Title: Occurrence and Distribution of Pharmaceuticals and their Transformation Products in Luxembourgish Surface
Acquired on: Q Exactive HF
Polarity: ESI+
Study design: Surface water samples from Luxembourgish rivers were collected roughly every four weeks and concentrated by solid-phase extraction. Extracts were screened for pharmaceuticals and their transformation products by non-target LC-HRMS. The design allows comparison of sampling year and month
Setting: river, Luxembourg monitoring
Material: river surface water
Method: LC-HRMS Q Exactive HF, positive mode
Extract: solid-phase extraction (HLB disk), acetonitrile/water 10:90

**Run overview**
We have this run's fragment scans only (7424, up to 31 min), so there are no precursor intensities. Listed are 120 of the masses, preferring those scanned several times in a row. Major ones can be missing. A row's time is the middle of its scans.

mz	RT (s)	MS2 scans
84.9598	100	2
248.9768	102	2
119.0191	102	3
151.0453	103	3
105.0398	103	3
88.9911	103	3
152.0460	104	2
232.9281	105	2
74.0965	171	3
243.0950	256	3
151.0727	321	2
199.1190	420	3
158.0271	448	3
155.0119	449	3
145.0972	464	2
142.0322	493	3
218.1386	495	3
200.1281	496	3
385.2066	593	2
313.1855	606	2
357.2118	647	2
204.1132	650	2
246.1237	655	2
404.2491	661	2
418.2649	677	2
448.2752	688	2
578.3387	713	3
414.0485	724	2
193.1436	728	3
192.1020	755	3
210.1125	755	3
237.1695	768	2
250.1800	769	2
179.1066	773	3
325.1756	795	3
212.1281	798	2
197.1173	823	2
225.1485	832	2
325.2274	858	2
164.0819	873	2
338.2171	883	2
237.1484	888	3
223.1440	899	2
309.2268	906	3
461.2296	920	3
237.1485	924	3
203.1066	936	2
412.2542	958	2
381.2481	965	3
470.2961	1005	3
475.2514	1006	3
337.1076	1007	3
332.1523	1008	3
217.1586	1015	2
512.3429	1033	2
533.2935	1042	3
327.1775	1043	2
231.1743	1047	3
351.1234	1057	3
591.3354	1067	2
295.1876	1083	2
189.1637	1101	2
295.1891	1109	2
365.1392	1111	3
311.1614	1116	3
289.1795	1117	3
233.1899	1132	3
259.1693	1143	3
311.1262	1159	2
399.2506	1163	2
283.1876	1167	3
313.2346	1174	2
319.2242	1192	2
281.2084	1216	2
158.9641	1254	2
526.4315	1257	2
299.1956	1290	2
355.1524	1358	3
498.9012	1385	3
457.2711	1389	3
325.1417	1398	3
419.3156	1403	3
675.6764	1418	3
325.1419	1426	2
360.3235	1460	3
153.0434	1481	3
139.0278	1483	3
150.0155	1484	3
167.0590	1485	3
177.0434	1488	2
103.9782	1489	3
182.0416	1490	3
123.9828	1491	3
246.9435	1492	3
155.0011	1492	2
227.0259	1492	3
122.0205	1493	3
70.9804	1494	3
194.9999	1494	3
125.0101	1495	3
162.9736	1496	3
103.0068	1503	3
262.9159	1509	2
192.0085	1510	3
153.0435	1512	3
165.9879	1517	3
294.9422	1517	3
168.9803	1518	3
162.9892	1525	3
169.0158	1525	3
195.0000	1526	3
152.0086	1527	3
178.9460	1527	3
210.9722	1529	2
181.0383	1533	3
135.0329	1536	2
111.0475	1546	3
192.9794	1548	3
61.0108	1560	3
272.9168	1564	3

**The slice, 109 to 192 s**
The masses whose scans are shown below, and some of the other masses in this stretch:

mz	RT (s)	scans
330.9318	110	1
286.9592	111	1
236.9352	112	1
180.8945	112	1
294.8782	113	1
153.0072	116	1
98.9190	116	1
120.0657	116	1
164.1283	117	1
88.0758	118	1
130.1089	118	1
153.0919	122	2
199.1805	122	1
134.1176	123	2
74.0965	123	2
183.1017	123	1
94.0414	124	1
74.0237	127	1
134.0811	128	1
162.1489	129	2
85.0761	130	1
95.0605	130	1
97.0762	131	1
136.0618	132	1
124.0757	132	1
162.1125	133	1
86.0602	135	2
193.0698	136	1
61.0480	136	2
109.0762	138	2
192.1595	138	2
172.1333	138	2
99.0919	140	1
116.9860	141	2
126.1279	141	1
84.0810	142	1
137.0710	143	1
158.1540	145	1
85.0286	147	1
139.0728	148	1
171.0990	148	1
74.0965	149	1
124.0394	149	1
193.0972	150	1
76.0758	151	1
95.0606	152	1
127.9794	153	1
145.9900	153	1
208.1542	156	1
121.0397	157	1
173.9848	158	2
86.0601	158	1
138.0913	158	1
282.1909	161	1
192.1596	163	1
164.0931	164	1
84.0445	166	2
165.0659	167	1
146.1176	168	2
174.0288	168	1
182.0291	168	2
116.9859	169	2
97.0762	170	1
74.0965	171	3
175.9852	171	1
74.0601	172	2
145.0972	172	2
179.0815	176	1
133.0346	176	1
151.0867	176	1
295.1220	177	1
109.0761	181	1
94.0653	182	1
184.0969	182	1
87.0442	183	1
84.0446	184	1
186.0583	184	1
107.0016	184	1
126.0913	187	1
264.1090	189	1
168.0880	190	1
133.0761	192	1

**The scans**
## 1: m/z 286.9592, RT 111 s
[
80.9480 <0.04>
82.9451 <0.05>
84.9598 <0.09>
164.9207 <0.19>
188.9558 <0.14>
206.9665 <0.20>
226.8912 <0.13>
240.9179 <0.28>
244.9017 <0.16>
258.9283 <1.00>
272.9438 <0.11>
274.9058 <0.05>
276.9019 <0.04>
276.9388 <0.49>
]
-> Likely inorganic or metal-containing ion. Estimated probability 0.80.

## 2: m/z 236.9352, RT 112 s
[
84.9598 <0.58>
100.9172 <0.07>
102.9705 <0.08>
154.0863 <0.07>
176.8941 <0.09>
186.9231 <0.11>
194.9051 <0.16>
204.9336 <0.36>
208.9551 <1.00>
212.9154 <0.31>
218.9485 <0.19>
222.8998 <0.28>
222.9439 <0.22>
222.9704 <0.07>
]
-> Likely inorganic or metal-containing ion. Estimated probability 0.80.

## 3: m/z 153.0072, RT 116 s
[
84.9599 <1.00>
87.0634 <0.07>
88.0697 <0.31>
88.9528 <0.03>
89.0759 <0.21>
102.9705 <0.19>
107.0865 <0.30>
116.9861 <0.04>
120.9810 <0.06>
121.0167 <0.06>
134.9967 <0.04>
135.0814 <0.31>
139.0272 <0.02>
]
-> No confident formula. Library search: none.

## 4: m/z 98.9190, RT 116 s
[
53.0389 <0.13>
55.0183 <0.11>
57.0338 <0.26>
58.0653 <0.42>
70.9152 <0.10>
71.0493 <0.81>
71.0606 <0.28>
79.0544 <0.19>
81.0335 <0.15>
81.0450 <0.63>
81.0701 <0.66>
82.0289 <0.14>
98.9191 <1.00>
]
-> No confident formula. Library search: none.

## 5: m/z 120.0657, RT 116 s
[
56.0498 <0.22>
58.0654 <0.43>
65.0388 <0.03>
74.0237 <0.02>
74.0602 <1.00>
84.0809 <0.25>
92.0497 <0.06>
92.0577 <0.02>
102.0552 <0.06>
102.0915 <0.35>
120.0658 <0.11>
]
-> Losses from the precursor: CH2O2 to 74.0602, CH2O2 + H2O to 56.0498. Low-mass fragments fit 102.0552 C4H8NO2+, 74.0602 C3H8NO+, 58.0654 C3H8N+, 56.0498 C3H6N+. No confident formula. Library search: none.

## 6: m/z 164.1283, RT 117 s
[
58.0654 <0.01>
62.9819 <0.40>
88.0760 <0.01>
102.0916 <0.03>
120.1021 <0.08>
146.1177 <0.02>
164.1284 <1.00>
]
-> Best ion formula, uncertain: C7H18NO3+.

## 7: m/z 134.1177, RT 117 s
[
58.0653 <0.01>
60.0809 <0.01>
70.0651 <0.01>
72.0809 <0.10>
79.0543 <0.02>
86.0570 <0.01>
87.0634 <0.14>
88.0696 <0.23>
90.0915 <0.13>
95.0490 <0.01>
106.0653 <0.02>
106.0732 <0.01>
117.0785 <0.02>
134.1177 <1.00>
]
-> C6H16NO2+; most likely C6H16NO2 as [M]+. No structure assigned.

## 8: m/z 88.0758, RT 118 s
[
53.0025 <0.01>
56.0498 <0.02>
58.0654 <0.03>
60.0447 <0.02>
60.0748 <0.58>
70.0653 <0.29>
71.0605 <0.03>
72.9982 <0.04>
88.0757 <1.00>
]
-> Losses from the precursor: H2O to 70.0653. Low-mass fragments fit 70.0653 C4H8N+. No confident formula. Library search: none.

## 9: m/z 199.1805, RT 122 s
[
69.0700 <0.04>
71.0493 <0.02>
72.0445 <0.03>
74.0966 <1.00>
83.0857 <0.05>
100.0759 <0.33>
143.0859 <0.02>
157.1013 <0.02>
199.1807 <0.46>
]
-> Tentatively 3-cyclohexyl-1,1-diethylurea, CCN(CC)C(=O)NC1CCCCC1 or a related isomer (C11H22N2O, [M+H]+). Estimated probability 0.51.
Chance of each structure for C11H22N2O [M+H]+:
- 3-cyclohexyl-1,1-diethylurea, CCN(CC)C(=O)NC1CCCCC1 (0.28)
- none of these (0.72)
Peak formulas, by exact mass:
- 74.0966: C4H12N+
- 83.0857: C6H11+
- 100.0759: C5H10NO+ (C6H13N lost)
- 199.1807: precursor

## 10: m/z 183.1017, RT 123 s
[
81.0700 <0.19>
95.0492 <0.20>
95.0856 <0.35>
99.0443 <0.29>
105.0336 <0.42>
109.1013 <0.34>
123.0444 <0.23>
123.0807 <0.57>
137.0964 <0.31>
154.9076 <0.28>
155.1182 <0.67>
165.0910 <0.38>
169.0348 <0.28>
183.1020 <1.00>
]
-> C10H15O3+; most likely C10H14O3 as [M+H]+. No structure assigned. Estimated probability 0.79.
Peak formulas, by exact mass:
- 81.0700: C6H9+
- 95.0492: C6H7O+ (C4H8O2 lost)
- 95.0856: C7H11+ (C3H4O3 lost)
- 99.0443: C5H7O2+ (C5H8O lost)
- 105.0336: C7H5O+
- 109.1013: C8H13+ (C2H2O3 lost)
- 123.0444: C7H7O2+ (C3H8O lost)
- 123.0807: C8H11O+ (C2H4O2 lost)
- 137.0964: C9H13O+ (CH2O2 lost)
- 165.0910: C10H13O2+ (H2O lost)
- 183.1020: precursor

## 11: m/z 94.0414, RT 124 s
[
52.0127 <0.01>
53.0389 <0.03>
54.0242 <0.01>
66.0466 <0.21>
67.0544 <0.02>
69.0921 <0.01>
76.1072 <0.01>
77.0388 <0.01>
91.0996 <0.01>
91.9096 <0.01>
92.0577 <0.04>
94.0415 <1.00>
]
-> Losses from the precursor: CO to 66.0466. Low-mass fragments fit 77.0388 C6H5+, 53.0389 C4H5+. No confident formula. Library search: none.

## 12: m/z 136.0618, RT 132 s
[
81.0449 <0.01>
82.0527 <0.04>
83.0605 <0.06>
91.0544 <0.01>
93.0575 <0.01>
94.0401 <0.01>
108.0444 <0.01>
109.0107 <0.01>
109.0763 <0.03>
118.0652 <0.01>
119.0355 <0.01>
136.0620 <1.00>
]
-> The ion is C5H6N5+.

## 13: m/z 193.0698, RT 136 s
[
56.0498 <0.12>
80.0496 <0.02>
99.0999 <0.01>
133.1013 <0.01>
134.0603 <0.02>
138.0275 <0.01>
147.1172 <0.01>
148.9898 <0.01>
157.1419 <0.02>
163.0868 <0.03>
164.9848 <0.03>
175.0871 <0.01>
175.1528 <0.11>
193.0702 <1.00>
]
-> Low-mass fragments fit 133.1013 C10H13+, 56.0498 C3H6N+. No confident formula. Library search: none.

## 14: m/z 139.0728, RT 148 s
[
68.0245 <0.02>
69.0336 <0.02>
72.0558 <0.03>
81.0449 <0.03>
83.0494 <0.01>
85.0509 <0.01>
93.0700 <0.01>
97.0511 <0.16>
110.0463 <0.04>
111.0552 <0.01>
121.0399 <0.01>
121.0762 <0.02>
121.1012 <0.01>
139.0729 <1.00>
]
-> Best ion formula, uncertain: C4H7N6+. Estimated probability 0.81.
Chance of each structure for C4H6N6 [M+H]+:
- 6-(methylideneamino)-1,3,5-triazine-2,4-diamine, C=Nc1nc(N)nc(N)n1 (0.34)
- 5,6-diiminopyrimidine-2,4-diamine, N=C1N=C(N)N=C(N)C1=N (0.14)
- N=c1nc(N)nc2n1CN2 (in silico) (0.04)
- none of these (0.48)

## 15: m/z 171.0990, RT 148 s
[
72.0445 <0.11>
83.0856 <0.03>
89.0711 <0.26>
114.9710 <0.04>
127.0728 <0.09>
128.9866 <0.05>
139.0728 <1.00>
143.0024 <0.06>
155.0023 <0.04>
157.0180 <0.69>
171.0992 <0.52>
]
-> C5H11N6O+; most likely C5H10N6O as [M+H]+. No structure assigned. This spectrum alone may not be enough to confirm it. Estimated probability 0.70.
Chance of each structure for C5H10N6O [M+H]+:
- 2-N-(methoxymethyl)-1,3,5-triazine-2,4,6-triamine, COCNc1nc(N)nc(N)n1 (0.33)
- none of these (0.67)
Peak formulas, by exact mass:
- 89.0711: C3H9N2O+ (C2H2N4 lost)
- 171.0992: precursor

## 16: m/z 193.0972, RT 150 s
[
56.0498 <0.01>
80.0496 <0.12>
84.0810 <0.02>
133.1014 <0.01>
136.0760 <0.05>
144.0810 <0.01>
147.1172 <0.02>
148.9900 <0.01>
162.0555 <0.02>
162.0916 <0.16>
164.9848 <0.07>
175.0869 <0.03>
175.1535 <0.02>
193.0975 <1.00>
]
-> C10H13N2O2+; most likely C10H12N2O2 as [M+H]+. No structure assigned.

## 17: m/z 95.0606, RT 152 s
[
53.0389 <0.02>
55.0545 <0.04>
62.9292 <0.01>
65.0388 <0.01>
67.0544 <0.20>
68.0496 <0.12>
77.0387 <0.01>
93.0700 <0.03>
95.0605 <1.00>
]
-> The ion is C5H7N2+.

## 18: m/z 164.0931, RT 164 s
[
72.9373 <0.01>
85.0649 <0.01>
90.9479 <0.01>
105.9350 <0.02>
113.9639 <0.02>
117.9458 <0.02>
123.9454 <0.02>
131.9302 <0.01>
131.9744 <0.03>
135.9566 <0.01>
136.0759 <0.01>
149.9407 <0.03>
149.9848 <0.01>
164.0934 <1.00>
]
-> Best ion formula, uncertain: C7H10N5+.

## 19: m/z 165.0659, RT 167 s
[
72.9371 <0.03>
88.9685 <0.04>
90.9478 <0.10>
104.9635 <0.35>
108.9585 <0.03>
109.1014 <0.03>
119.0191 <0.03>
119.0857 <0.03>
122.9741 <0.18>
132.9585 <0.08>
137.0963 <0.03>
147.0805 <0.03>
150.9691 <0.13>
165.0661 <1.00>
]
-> No confident formula. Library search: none.

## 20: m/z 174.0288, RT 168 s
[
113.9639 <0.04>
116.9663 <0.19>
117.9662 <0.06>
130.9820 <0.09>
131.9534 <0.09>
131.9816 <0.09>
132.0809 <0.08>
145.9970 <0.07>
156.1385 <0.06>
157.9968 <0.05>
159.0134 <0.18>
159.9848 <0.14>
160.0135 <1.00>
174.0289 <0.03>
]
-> No confident formula. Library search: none.

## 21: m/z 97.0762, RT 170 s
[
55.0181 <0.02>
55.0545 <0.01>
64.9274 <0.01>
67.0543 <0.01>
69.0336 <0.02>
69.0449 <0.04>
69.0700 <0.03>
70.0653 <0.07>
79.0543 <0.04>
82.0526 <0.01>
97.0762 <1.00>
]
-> C5H9N2+; most likely C5H8N2 as [M+H]+. No structure assigned. Estimated probability 0.89.
Chance of each structure for C5H8N2 [M+H]+:
- pyrrolidine-2-carbonitrile, N#CC1CCCN1 (0.30)
- none of these (0.70)
Peak formulas, by exact mass:
- 55.0545: C4H7+ (CH2N2 lost)
- 69.0449: C3H5N2+ (C2H4 lost)
- 70.0653: C4H8N+ (HCN lost)
- 97.0762: precursor

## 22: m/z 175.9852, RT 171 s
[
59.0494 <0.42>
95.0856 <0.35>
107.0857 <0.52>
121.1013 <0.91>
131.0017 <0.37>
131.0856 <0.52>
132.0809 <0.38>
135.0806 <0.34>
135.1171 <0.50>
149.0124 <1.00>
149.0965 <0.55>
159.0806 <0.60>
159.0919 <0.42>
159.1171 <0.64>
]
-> Likely inorganic or metal-containing ion. This scan alone may not settle the call. Estimated probability 0.78.

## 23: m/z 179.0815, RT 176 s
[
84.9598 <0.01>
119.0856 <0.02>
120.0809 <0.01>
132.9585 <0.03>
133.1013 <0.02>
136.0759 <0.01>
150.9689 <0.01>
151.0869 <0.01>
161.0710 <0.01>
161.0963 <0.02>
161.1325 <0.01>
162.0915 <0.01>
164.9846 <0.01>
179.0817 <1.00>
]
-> Best ion formula, uncertain: C9H11N2O2+.

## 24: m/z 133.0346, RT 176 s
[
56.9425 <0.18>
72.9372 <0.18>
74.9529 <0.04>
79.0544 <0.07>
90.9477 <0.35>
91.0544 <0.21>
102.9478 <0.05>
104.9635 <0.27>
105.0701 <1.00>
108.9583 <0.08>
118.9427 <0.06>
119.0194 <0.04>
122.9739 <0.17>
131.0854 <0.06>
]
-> No confident formula. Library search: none.

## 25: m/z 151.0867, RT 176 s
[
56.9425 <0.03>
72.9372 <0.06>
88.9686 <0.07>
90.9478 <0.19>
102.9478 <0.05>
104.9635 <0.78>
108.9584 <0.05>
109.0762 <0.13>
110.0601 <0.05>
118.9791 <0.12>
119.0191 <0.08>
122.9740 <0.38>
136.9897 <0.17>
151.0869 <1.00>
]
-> Best ion formula, uncertain: C8H11N2O+. This ion alone may not settle the call. Some main peaks are unassigned, so the spectrum may be mixed.

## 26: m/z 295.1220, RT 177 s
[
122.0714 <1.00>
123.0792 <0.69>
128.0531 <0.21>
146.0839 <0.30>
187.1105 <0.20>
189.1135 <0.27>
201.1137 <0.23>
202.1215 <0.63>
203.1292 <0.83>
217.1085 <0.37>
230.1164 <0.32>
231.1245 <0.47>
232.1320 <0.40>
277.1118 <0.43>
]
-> Losses from the precursor: H2O to 277.1118. Candidate ion formulas, none certain: C13H19N4O2S+, score 0.80. If right, neutral C13H18N4O2S, [M+H]+. Assuming C13H19N4O2S+: fragments: 277.1118 C13H17N4OS+, 231.1245 C12H15N4O+, 217.1085 C11H13N4O+, 203.1292 C11H15N4+, 201.1137 C11H13N4+, 189.1135 C10H13N4+, 128.0531 C6H10NS+, 122.0714 C6H8N3+. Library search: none.

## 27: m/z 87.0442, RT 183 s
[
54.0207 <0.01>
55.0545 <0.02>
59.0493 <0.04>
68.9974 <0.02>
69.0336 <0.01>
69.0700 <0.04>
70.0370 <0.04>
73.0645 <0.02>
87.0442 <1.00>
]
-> C4H7O2+; most likely C4H6O2 as [M+H]+. No structure assigned.

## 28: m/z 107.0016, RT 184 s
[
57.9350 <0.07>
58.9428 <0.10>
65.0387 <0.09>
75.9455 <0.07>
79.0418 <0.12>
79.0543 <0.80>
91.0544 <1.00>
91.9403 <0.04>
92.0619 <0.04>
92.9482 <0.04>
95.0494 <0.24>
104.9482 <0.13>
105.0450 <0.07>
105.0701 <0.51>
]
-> No confident formula. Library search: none.

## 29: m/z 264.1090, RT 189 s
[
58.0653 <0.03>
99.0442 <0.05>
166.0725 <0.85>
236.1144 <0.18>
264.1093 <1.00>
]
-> C11H14N5O3+; most likely C11H13N5O3 as [M+H]+. No structure assigned. Estimated probability 0.87.
Peak formulas, by exact mass:
- 99.0442: C5H7O2+
- 166.0725: C6H8N5O+ (C5H6O2 lost)
- 236.1144: C10H14N5O2+ (CO lost)
- 264.1093: precursor

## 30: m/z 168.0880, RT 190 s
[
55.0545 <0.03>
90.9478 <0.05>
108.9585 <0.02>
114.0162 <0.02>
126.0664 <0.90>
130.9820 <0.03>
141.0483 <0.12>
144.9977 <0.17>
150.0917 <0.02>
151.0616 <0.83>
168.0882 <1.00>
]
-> Best ion formula, uncertain: C6H10N5O+. This spectrum alone may not be enough to confirm it. Estimated probability 0.84.
Peak formulas, by exact mass:
- 126.0664: C5H8N3O+ (CH2N2 lost)
- 151.0616: C6H7N4O+ (NH3 lost)
- 168.0882: precursor

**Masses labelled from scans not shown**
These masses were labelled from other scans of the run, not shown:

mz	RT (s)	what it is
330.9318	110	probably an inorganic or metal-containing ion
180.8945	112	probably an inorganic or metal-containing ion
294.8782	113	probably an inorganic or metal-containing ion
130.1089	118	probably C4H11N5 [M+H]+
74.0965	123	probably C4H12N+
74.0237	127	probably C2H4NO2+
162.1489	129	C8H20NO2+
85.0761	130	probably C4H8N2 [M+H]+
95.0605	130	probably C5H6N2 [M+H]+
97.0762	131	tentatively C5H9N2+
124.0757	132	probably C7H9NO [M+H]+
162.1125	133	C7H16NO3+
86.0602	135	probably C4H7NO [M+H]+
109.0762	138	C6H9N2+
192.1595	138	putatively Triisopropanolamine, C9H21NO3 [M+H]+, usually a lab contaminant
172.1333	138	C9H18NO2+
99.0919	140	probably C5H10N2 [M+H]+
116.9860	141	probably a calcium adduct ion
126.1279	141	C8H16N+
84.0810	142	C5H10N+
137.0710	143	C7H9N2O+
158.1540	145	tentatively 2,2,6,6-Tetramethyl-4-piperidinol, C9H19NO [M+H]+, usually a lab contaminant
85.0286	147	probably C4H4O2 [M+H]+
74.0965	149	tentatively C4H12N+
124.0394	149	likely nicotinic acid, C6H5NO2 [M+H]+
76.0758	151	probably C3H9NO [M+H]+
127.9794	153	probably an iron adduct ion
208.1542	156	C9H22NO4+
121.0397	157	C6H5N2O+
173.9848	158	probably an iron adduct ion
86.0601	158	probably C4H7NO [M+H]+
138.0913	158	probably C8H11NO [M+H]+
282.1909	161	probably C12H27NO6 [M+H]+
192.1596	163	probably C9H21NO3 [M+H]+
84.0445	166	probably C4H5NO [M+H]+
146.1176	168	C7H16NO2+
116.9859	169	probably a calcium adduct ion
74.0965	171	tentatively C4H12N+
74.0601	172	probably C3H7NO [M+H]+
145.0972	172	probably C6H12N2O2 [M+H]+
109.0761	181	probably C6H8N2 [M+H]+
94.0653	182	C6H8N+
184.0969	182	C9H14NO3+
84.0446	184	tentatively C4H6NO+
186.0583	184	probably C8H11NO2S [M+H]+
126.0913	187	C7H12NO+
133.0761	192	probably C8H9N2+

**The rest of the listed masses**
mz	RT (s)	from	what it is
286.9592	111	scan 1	probably an inorganic or metal-containing ion
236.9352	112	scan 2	probably an inorganic or metal-containing ion
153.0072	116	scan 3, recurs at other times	unassigned (perhaps background, or a peak's tail)
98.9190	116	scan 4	unassigned
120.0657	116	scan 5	unassigned
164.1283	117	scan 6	tentatively C7H18NO3+
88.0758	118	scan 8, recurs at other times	unassigned (perhaps background, or a peak's tail)
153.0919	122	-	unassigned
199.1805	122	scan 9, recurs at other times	tentatively 3-cyclohexyl-1,1-diethylurea or an isomer, C11H22N2O [M+H]+ (perhaps background, or a peak's tail)
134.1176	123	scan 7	probably C6H16NO2 [M]+
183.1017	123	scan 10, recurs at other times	probably C10H14O3 [M+H]+ (perhaps background, or a peak's tail)
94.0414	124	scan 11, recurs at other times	unassigned (perhaps background, or a peak's tail)
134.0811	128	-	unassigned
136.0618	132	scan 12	probably C5H6N5+
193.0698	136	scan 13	unassigned
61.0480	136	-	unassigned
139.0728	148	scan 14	tentatively C4H7N6+
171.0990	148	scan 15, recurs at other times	probably C5H10N6O [M+H]+ (perhaps background, or a peak's tail)
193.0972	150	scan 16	probably C10H12N2O2 [M+H]+
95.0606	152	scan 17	probably C5H7N2+
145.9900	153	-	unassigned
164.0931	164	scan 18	tentatively C7H10N5+
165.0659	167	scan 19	unassigned
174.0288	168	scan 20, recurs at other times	unassigned (perhaps background, or a peak's tail)
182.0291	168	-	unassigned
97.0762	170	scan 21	probably C5H8N2 [M+H]+
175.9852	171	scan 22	probably an inorganic or metal-containing ion
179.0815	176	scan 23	tentatively C9H11N2O2+
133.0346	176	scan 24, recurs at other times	unassigned (perhaps background, or a peak's tail)
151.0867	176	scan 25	tentatively C8H11N2O+ (the spectrum may be mixed)
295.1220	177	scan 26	unassigned
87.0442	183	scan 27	probably C4H6O2 [M+H]+
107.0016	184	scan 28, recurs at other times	unassigned (perhaps background, or a peak's tail)
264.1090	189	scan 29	probably C11H13N5O3 [M+H]+
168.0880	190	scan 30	tentatively C6H10N5O+